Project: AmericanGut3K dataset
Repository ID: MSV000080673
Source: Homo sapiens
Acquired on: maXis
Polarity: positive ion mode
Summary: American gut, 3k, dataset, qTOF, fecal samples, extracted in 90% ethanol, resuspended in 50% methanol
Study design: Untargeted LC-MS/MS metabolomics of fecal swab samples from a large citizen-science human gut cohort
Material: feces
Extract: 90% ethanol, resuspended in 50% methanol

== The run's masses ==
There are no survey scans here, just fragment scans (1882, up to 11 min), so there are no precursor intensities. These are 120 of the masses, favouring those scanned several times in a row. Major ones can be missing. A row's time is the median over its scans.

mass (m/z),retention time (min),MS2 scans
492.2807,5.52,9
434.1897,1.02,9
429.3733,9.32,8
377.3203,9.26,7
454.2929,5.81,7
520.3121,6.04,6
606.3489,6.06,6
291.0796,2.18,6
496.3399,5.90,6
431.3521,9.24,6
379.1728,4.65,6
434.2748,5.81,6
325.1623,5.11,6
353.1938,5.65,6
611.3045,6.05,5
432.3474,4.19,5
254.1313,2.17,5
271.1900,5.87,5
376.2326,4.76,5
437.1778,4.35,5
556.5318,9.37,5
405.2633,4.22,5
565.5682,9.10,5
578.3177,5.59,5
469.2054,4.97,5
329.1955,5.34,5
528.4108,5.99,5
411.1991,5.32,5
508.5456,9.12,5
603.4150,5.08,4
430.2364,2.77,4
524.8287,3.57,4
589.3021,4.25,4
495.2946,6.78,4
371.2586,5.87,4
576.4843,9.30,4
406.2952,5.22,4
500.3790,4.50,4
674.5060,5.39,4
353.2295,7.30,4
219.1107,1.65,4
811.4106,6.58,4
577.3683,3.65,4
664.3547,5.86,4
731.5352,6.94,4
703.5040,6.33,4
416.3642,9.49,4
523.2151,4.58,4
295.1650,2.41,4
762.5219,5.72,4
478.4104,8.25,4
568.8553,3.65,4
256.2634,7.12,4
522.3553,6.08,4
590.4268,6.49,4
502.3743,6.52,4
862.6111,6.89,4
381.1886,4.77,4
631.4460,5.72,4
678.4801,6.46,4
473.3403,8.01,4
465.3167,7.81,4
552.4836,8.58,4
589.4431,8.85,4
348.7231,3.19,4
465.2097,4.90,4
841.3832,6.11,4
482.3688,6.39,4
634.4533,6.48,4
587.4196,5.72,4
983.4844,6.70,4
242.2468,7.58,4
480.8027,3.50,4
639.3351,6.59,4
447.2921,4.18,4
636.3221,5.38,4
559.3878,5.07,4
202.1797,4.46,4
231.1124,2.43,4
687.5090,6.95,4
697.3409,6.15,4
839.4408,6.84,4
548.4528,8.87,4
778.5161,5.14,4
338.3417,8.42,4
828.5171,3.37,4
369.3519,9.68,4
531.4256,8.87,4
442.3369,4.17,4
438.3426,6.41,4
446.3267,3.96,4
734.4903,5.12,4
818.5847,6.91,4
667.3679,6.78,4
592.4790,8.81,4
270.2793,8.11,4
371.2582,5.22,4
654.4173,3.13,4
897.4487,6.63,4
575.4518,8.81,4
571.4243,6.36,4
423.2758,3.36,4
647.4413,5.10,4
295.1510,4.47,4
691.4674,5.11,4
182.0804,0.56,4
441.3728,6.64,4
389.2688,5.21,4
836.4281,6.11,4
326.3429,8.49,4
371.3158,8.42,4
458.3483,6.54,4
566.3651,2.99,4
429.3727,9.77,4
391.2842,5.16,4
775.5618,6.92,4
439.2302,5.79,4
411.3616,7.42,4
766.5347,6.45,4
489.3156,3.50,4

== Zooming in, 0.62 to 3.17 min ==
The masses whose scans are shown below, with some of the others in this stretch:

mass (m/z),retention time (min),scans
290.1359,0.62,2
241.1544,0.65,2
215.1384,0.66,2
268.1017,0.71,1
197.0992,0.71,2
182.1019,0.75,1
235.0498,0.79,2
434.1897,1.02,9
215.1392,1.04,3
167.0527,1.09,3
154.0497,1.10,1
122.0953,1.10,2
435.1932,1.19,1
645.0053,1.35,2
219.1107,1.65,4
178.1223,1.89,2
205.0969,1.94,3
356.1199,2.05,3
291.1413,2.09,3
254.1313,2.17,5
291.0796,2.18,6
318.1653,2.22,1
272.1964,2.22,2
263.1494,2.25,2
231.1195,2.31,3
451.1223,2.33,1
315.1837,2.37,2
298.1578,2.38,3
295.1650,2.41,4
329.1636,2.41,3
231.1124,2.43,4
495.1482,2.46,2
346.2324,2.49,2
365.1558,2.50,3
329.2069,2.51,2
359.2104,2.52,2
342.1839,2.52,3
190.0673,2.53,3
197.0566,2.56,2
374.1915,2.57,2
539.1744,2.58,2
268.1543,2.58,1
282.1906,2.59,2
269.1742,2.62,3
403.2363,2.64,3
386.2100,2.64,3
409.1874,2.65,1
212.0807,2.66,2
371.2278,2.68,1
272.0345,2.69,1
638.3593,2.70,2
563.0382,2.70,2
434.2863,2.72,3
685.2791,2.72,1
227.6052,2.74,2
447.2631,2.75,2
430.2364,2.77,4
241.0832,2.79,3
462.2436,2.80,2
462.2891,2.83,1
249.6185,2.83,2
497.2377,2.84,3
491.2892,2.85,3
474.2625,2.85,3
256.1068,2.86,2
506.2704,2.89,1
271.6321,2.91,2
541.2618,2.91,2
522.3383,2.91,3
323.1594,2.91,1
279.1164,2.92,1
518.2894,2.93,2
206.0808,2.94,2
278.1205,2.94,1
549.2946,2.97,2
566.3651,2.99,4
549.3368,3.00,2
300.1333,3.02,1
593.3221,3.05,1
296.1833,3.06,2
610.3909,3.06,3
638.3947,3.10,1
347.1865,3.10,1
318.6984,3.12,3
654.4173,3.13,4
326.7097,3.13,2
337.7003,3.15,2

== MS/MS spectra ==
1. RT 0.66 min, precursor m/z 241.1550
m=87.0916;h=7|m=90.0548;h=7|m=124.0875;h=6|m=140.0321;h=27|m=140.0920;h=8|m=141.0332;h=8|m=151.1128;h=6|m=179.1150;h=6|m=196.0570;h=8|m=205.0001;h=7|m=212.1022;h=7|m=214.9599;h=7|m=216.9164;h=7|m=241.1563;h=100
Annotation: Low-mass fragments fit 90.0548 C3H8NO2+, 87.0916 C4H11N2+.

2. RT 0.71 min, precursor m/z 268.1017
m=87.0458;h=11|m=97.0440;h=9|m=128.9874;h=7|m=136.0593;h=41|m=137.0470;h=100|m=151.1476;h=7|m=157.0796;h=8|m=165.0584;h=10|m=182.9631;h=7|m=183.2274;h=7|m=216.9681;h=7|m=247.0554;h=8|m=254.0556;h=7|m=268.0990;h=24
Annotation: Neutral losses: C5H8O4 to 136.0593.

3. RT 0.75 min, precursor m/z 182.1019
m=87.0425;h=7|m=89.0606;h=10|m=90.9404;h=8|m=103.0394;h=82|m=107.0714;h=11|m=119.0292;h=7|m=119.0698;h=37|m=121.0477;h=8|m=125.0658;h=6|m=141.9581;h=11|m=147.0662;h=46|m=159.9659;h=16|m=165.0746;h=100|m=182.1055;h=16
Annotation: Tentative composition C6H16NO5+.
Assigned peaks: 103.0394: C4H7O3+ | 119.0698: C5H11O3+ (loss of CH5NO2) | 165.0746: C6H13O5+ (loss of NH3)
Chance of each structure for C6H12O5 [M+NH4]+: 0.07 Rhamnose, CC1OC(O)C(O)C(O)C1O | 0.03 methoxymethoxymethyl 2-hydroxypropanoate, COCOCOC(=O)C(C)O | 0.90 not listed

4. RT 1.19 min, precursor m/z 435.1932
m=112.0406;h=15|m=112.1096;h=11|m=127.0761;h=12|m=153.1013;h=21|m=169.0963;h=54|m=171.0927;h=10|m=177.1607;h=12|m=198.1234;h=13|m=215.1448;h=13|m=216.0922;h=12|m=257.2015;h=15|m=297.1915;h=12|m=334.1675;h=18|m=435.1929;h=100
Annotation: Unknown.

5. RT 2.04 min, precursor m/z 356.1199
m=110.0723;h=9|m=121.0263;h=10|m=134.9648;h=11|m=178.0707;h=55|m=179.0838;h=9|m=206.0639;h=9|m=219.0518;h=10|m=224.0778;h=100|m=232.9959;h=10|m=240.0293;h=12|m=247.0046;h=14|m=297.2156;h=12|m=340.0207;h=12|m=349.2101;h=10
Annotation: Tentative composition C13H18N5O7+. A better scan would help confirm this.
Assigned peaks: 224.0778: C8H10N5O3+
Chance of each structure for C13H17N5O7 [M+H]+: 0.27 CC(Nc1nc(O)c2ncn(C3OC(CO)C(O)C3O)c2n1)C(=O)O | 0.73 not listed

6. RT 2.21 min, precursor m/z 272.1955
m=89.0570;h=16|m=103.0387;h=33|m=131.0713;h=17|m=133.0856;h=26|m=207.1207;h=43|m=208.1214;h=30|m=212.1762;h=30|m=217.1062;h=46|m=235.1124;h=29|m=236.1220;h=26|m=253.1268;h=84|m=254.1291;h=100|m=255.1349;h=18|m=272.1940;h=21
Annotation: Low-mass fragments fit 103.0387 C4H7O3+.

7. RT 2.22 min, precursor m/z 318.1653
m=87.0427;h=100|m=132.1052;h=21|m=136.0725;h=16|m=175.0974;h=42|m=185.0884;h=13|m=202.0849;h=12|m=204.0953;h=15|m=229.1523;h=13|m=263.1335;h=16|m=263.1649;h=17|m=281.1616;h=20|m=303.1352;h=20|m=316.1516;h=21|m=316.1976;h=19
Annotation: Tentative composition C13H24N3O6+. A better scan would help confirm this.

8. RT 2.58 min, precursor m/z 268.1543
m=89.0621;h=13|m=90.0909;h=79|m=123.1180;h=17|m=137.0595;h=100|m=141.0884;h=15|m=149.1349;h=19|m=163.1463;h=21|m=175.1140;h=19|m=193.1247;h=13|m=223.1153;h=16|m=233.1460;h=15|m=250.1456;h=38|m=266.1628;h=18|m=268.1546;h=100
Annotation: C14H22NO4+; most likely C14H21NO4 as [M+H]+. No structure assigned.

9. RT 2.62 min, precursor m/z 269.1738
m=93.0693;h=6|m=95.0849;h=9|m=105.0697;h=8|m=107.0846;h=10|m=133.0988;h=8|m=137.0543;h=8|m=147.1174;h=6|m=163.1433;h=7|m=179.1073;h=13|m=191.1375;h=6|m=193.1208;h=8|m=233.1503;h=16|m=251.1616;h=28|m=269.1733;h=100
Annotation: Composition C15H25O4+; not identified further. A better scan would help confirm this.

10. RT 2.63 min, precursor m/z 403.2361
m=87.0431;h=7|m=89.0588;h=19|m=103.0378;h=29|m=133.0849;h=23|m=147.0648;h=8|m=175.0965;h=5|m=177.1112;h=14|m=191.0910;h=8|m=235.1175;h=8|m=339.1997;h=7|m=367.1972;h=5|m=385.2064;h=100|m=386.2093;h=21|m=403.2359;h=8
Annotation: Likely magnesium adduct ion: MgC14H36N4O6Na+.

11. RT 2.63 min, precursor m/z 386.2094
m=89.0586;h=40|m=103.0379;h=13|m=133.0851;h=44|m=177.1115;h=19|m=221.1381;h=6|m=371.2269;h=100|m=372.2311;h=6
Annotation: Likely magnesium adduct ion: MgC13H34N2O9+.

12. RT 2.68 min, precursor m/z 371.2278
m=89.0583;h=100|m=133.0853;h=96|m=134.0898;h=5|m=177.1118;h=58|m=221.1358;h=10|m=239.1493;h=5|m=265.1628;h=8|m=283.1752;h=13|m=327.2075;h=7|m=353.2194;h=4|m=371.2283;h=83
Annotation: Composition C16H35O9+; not identified further. A better scan would help confirm this.
Assigned peaks: 133.0853: C6H13O3+ | 239.1493: C10H23O6+ | 265.1628: C12H25O6+ | 283.1752: C12H27O7+ (loss of C4H8O2) | 371.2283: C16H35O9+ (precursor)

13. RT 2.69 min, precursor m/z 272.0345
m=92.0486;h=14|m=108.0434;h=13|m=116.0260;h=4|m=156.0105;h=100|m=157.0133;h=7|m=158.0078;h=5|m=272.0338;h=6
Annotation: Likely sulfamethizole, Cc1nnc(NS(=O)(=O)c2ccc(N)cc2)s1 (C9H10N4O2S2, [M+H]+). The selected precursor is its M+1 isotope peak.

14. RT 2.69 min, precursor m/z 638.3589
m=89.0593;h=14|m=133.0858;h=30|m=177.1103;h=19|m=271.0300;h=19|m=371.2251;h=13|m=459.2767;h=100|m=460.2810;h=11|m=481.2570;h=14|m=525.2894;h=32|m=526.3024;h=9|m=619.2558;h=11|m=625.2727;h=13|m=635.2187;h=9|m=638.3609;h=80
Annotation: C26H56NO16+; most likely C26H52O16 as [M+NH4]+. No structure assigned. A better scan would help confirm this.
Assigned peaks: 89.0593: C4H9O2+ | 133.0858: C6H13O3+ | 271.0300: C7H11O11+ | 371.2251: C16H35O9+ | 459.2767: C20H43O11+ | 525.2894: C24H45O12+ | 638.3609: C26H56NO16+ (precursor)
Chance of each structure for C26H52O16 [M+NH4]+: 0.17 OCCOCCOCCOCCOCCOCCOCCOCCOCCOCCOC1OC(CO)C(O)C(O)C1O (in silico) | 0.83 not listed

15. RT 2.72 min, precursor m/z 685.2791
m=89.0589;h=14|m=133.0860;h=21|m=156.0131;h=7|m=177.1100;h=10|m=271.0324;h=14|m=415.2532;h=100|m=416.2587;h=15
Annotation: Low-mass fragments fit 133.0860 C6H13O3+, 89.0589 C4H9O2+. Possible markers: 133.0860 (polyethylene glycol unit).

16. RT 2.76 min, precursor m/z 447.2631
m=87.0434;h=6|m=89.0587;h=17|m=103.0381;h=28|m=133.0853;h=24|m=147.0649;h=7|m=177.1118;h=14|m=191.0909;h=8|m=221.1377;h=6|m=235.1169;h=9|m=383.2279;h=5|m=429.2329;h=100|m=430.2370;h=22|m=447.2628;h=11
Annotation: Low-mass fragments fit 103.0381 C4H7O3+, 89.0587 C4H9O2+, 87.0434 C4H7O2+. Possible markers: 89.0587 (polyethylene glycol unit).

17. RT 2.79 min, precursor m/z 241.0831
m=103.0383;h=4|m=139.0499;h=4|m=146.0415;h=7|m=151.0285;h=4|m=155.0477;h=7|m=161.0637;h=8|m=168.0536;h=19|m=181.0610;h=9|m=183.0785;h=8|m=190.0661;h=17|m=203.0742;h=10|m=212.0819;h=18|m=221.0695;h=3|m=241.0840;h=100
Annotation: Neutral losses: C2H4O2 to 181.0610. Low-mass fragments fit 103.0383 C4H7O3+.

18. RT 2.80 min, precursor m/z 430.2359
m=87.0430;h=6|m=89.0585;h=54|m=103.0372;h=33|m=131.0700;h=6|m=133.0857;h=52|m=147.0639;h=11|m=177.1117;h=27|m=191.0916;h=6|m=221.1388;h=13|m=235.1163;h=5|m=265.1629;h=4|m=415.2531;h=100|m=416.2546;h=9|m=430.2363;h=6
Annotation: Low-mass fragments fit 133.0857 C6H13O3+, 131.0700 C6H11O3+, 89.0585 C4H9O2+, 87.0430 C4H7O2+. Possible markers: 133.0857 (polyethylene glycol unit), 89.0585 (polyethylene glycol unit).

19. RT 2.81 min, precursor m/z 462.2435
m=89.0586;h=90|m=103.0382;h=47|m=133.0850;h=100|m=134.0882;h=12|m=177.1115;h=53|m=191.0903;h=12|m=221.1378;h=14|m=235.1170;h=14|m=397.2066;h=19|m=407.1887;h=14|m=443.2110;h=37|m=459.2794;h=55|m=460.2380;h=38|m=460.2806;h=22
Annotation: Low-mass fragments fit 103.0382 C4H7O3+, 89.0586 C4H9O2+. Possible markers: 89.0586 (polyethylene glycol unit).

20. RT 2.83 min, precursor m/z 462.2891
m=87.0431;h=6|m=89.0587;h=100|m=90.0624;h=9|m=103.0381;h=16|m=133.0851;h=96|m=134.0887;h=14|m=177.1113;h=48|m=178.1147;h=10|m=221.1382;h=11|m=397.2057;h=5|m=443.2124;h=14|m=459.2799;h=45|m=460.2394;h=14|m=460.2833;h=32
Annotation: C19H44NO11+; most likely C19H40O11 as [M+NH4]+. No structure assigned. A better scan would help confirm this.
Assigned peaks: 87.0431: C4H7O2+ | 89.0587: C4H9O2+ | 103.0381: C4H7O3+ | 133.0851: C6H13O3+ | 221.1382: C10H21O5+
Chance of each structure for C19H40O11 [M+NH4]+: 0.23 OCCOCCOCCOCCOCCOCCOCCOCCOCCOCO | 0.03 COC(O)COCCOCCOCCOCCOCCOCCOCCOCCO | 0.74 not listed

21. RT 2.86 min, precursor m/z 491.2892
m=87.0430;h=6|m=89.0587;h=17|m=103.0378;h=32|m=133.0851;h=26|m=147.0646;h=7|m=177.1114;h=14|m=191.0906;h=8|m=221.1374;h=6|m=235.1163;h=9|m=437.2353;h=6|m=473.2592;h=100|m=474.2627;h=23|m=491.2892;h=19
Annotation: Tentative composition C28H44O5P+. This spectrum alone may not be enough to confirm it.

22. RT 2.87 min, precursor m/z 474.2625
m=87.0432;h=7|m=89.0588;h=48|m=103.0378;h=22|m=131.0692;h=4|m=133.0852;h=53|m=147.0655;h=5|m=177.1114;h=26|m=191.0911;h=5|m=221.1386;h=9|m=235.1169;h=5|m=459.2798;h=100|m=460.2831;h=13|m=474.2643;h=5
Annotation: Low-mass fragments fit 103.0378 C4H7O3+, 89.0588 C4H9O2+, 87.0432 C4H7O2+. Possible markers: 89.0588 (polyethylene glycol unit).

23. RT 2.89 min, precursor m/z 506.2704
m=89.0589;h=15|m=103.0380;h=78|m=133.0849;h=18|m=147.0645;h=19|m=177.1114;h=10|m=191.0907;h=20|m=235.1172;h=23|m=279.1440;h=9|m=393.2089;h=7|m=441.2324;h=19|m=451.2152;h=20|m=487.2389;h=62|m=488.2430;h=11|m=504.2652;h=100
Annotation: Low-mass fragments fit 103.0380 C4H7O3+, 89.0589 C4H9O2+. Possible markers: 89.0589 (polyethylene glycol unit).

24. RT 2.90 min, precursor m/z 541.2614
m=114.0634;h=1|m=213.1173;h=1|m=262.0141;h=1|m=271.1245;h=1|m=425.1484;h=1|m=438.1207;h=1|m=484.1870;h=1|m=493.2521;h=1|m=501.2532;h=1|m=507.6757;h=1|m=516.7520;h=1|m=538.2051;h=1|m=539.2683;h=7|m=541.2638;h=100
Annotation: Tentative composition C22H46KO12+. A better scan would help confirm this.

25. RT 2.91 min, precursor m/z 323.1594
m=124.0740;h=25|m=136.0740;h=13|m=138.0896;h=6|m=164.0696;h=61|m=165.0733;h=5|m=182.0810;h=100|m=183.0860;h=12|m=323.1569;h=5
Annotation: Tentative composition C16H23N2O5+. A better scan would help confirm this.
Assigned peaks: 164.0696: C9H10NO2+ | 182.0810: C9H12NO3+ | 323.1569: C16H23N2O5+ (precursor)

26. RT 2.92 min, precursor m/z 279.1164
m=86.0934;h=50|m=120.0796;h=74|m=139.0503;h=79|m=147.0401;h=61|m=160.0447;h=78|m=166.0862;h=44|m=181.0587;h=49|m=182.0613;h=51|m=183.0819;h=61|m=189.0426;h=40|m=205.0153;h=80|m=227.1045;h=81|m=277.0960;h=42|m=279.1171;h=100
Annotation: Low-mass fragments fit 120.0796 C8H10N+. Possible markers: 120.0796 (phenylalanine immonium).

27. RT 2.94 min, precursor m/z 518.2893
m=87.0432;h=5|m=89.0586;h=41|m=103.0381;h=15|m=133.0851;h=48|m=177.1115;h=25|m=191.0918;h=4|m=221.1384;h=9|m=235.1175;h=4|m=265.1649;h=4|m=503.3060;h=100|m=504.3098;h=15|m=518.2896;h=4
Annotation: Low-mass fragments fit 103.0381 C4H7O3+, 89.0586 C4H9O2+. Possible markers: 89.0586 (polyethylene glycol unit).

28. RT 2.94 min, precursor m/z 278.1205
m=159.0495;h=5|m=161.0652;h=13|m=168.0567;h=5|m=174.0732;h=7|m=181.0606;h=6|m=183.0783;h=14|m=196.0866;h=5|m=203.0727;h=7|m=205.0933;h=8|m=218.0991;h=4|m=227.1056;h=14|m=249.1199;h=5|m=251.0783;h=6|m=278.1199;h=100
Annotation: Neutral losses: C2H4O2 to 218.0991.

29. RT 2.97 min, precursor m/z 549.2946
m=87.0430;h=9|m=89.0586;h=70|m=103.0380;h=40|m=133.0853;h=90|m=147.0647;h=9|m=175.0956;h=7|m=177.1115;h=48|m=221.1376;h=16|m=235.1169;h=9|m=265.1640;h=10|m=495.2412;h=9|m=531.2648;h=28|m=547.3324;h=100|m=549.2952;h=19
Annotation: Low-mass fragments fit 103.0380 C4H7O3+, 89.0586 C4H9O2+, 87.0430 C4H7O2+. Possible markers: 89.0586 (polyethylene glycol unit).

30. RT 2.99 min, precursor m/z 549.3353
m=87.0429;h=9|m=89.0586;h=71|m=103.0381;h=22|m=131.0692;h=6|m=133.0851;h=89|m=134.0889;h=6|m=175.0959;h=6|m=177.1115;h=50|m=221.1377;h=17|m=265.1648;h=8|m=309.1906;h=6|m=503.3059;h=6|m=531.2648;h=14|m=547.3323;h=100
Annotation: Low-mass fragments fit 103.0381 C4H7O3+, 89.0586 C4H9O2+, 87.0429 C4H7O2+. Possible markers: 89.0586 (polyethylene glycol unit).

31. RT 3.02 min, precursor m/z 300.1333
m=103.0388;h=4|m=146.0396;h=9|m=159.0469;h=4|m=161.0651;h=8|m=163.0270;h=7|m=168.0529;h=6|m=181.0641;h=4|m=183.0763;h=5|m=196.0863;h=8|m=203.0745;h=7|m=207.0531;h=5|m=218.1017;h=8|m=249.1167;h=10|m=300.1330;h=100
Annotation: Composition C16H18N3O3+; not identified further. A better scan would help confirm this.

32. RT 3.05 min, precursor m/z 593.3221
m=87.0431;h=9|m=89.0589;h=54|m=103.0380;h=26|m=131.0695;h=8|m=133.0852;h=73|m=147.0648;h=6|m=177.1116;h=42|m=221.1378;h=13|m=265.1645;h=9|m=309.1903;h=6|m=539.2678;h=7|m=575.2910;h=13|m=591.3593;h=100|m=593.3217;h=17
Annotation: Low-mass fragments fit 103.0380 C4H7O3+, 89.0589 C4H9O2+, 87.0431 C4H7O2+. Possible markers: 89.0589 (polyethylene glycol unit).

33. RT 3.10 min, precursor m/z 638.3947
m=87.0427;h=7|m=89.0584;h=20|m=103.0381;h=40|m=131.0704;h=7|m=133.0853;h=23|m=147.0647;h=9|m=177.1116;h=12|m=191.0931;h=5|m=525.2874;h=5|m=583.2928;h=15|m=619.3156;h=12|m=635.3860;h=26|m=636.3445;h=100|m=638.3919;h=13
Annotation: Tentative composition C27H60NO15+. Some main peaks are unassigned, so the spectrum may be mixed.

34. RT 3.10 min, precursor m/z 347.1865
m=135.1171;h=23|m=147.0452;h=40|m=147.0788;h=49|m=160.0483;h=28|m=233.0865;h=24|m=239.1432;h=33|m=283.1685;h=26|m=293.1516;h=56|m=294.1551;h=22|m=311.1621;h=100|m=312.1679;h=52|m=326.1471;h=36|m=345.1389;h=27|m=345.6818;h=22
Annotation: Neutral losses: CH2O2 + H2O to 283.1685. Low-mass fragments fit 135.1171 C10H15+.

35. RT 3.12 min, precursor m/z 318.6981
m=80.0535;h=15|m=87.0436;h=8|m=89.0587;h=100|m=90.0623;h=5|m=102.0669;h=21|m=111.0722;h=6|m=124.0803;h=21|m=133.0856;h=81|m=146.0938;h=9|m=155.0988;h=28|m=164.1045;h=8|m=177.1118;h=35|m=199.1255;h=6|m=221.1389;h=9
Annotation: Low-mass fragments fit 89.0587 C4H9O2+, 87.0436 C4H7O2+. Possible markers: 89.0587 (polyethylene glycol unit).

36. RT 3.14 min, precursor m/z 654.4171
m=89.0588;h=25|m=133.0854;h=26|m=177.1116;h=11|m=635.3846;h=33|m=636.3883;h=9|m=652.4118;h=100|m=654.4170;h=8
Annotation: Likely HO-PEG14-OH, OCCOCCOCCOCCOCCOCCOCCOCCOCCOCCOCCOCCOCCOCCO (C28H58O15, [M+NH4]+). The selected precursor is its M+2 isotope peak.

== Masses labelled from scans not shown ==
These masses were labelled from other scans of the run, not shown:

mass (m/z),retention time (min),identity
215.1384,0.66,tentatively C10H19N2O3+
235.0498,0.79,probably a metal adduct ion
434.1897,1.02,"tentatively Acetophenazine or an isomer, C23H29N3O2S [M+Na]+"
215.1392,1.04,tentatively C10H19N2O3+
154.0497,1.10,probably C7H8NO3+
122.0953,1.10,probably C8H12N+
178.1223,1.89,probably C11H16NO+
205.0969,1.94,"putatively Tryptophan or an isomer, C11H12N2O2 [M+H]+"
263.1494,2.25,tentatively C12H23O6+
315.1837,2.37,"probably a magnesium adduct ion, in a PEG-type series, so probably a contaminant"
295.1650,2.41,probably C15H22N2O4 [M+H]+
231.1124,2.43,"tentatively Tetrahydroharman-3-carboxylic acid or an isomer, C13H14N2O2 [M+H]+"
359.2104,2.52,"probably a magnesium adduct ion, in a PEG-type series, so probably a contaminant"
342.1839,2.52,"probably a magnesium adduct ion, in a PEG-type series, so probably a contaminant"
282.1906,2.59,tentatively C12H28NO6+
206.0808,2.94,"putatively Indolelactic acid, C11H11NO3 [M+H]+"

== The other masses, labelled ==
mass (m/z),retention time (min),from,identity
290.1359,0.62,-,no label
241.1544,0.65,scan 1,no label
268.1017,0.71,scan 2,no label
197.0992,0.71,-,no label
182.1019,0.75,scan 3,tentatively C6H16NO5+
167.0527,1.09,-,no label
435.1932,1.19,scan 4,no label
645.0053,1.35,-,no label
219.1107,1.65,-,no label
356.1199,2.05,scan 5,tentatively C13H18N5O7+
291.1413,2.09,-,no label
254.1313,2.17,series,"likely an ethoxylated polymer, in a series with steps of C2H4O"
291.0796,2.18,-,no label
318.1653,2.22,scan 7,tentatively C13H24N3O6+
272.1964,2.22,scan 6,no label
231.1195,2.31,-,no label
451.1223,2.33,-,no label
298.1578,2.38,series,"likely an ethoxylated polymer, in a series with steps of C2H4O"
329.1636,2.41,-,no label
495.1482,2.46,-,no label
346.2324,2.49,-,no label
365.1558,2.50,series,"likely an ethoxylated polymer, in a series with steps of C2H4O"
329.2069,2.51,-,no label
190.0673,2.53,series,"likely an ethoxylated polymer, in a series with steps of C2H4O"
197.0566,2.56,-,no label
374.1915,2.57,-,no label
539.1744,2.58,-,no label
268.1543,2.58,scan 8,probably C14H21NO4 [M+H]+
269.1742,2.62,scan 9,probably C15H25O4+
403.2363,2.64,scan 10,"probably a magnesium adduct ion, in a PEG-type series, so probably a contaminant"
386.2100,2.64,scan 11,"probably a magnesium adduct ion, in a PEG-type series, so probably a contaminant"
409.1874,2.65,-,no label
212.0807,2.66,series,"likely an ethoxylated polymer, in a series with steps of C2H4O"
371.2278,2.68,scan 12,probably C16H35O9+
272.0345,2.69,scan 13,perhaps an isotope peak of C9H11N4O2S2+
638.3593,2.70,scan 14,probably C26H52O16 [M+NH4]+
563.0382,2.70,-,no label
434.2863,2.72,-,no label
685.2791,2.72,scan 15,no label
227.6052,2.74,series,"likely an ethoxylated polymer, in a series with steps of C2H4O"
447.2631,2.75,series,"likely an ethoxylated polymer, in a series with steps of C2H4O"
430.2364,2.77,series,"likely an ethoxylated polymer, in a series with steps of C2H4O"
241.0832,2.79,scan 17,no label
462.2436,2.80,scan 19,no label
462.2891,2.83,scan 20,probably C19H40O11 [M+NH4]+
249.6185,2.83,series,"likely an ethoxylated polymer, in a series with steps of C2H4O"
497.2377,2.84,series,"likely an ethoxylated polymer, in a series with steps of C2H4O"
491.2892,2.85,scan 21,"tentatively C28H44O5P+, in a PEG-type series, so probably a contaminant"
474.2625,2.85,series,"likely an ethoxylated polymer, in a series with steps of C2H4O"
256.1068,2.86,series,"likely an ethoxylated polymer, in a series with steps of C2H4O"
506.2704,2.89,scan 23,no label
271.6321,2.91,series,"likely an ethoxylated polymer, in a series with steps of C2H4O"
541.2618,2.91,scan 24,"tentatively C22H46KO12+, in a PEG-type series, so probably a contaminant"
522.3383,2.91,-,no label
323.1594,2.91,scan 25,tentatively C16H23N2O5+
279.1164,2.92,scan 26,no label
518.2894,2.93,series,"likely an ethoxylated polymer, in a series with steps of C2H4O"
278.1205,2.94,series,"likely an ethoxylated polymer, in a series with steps of C2H4O"
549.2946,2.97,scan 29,no label
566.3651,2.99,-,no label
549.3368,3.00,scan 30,no label
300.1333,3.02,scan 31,probably C16H18N3O3+
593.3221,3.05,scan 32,no label
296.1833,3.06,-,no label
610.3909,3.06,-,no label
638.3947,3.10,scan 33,tentatively C27H60NO15+ (the spectrum may be mixed)
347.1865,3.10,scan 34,no label
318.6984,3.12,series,"likely an ethoxylated polymer, in a series with steps of C2H4O"
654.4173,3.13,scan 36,perhaps an isotope peak of C28H62NO15+
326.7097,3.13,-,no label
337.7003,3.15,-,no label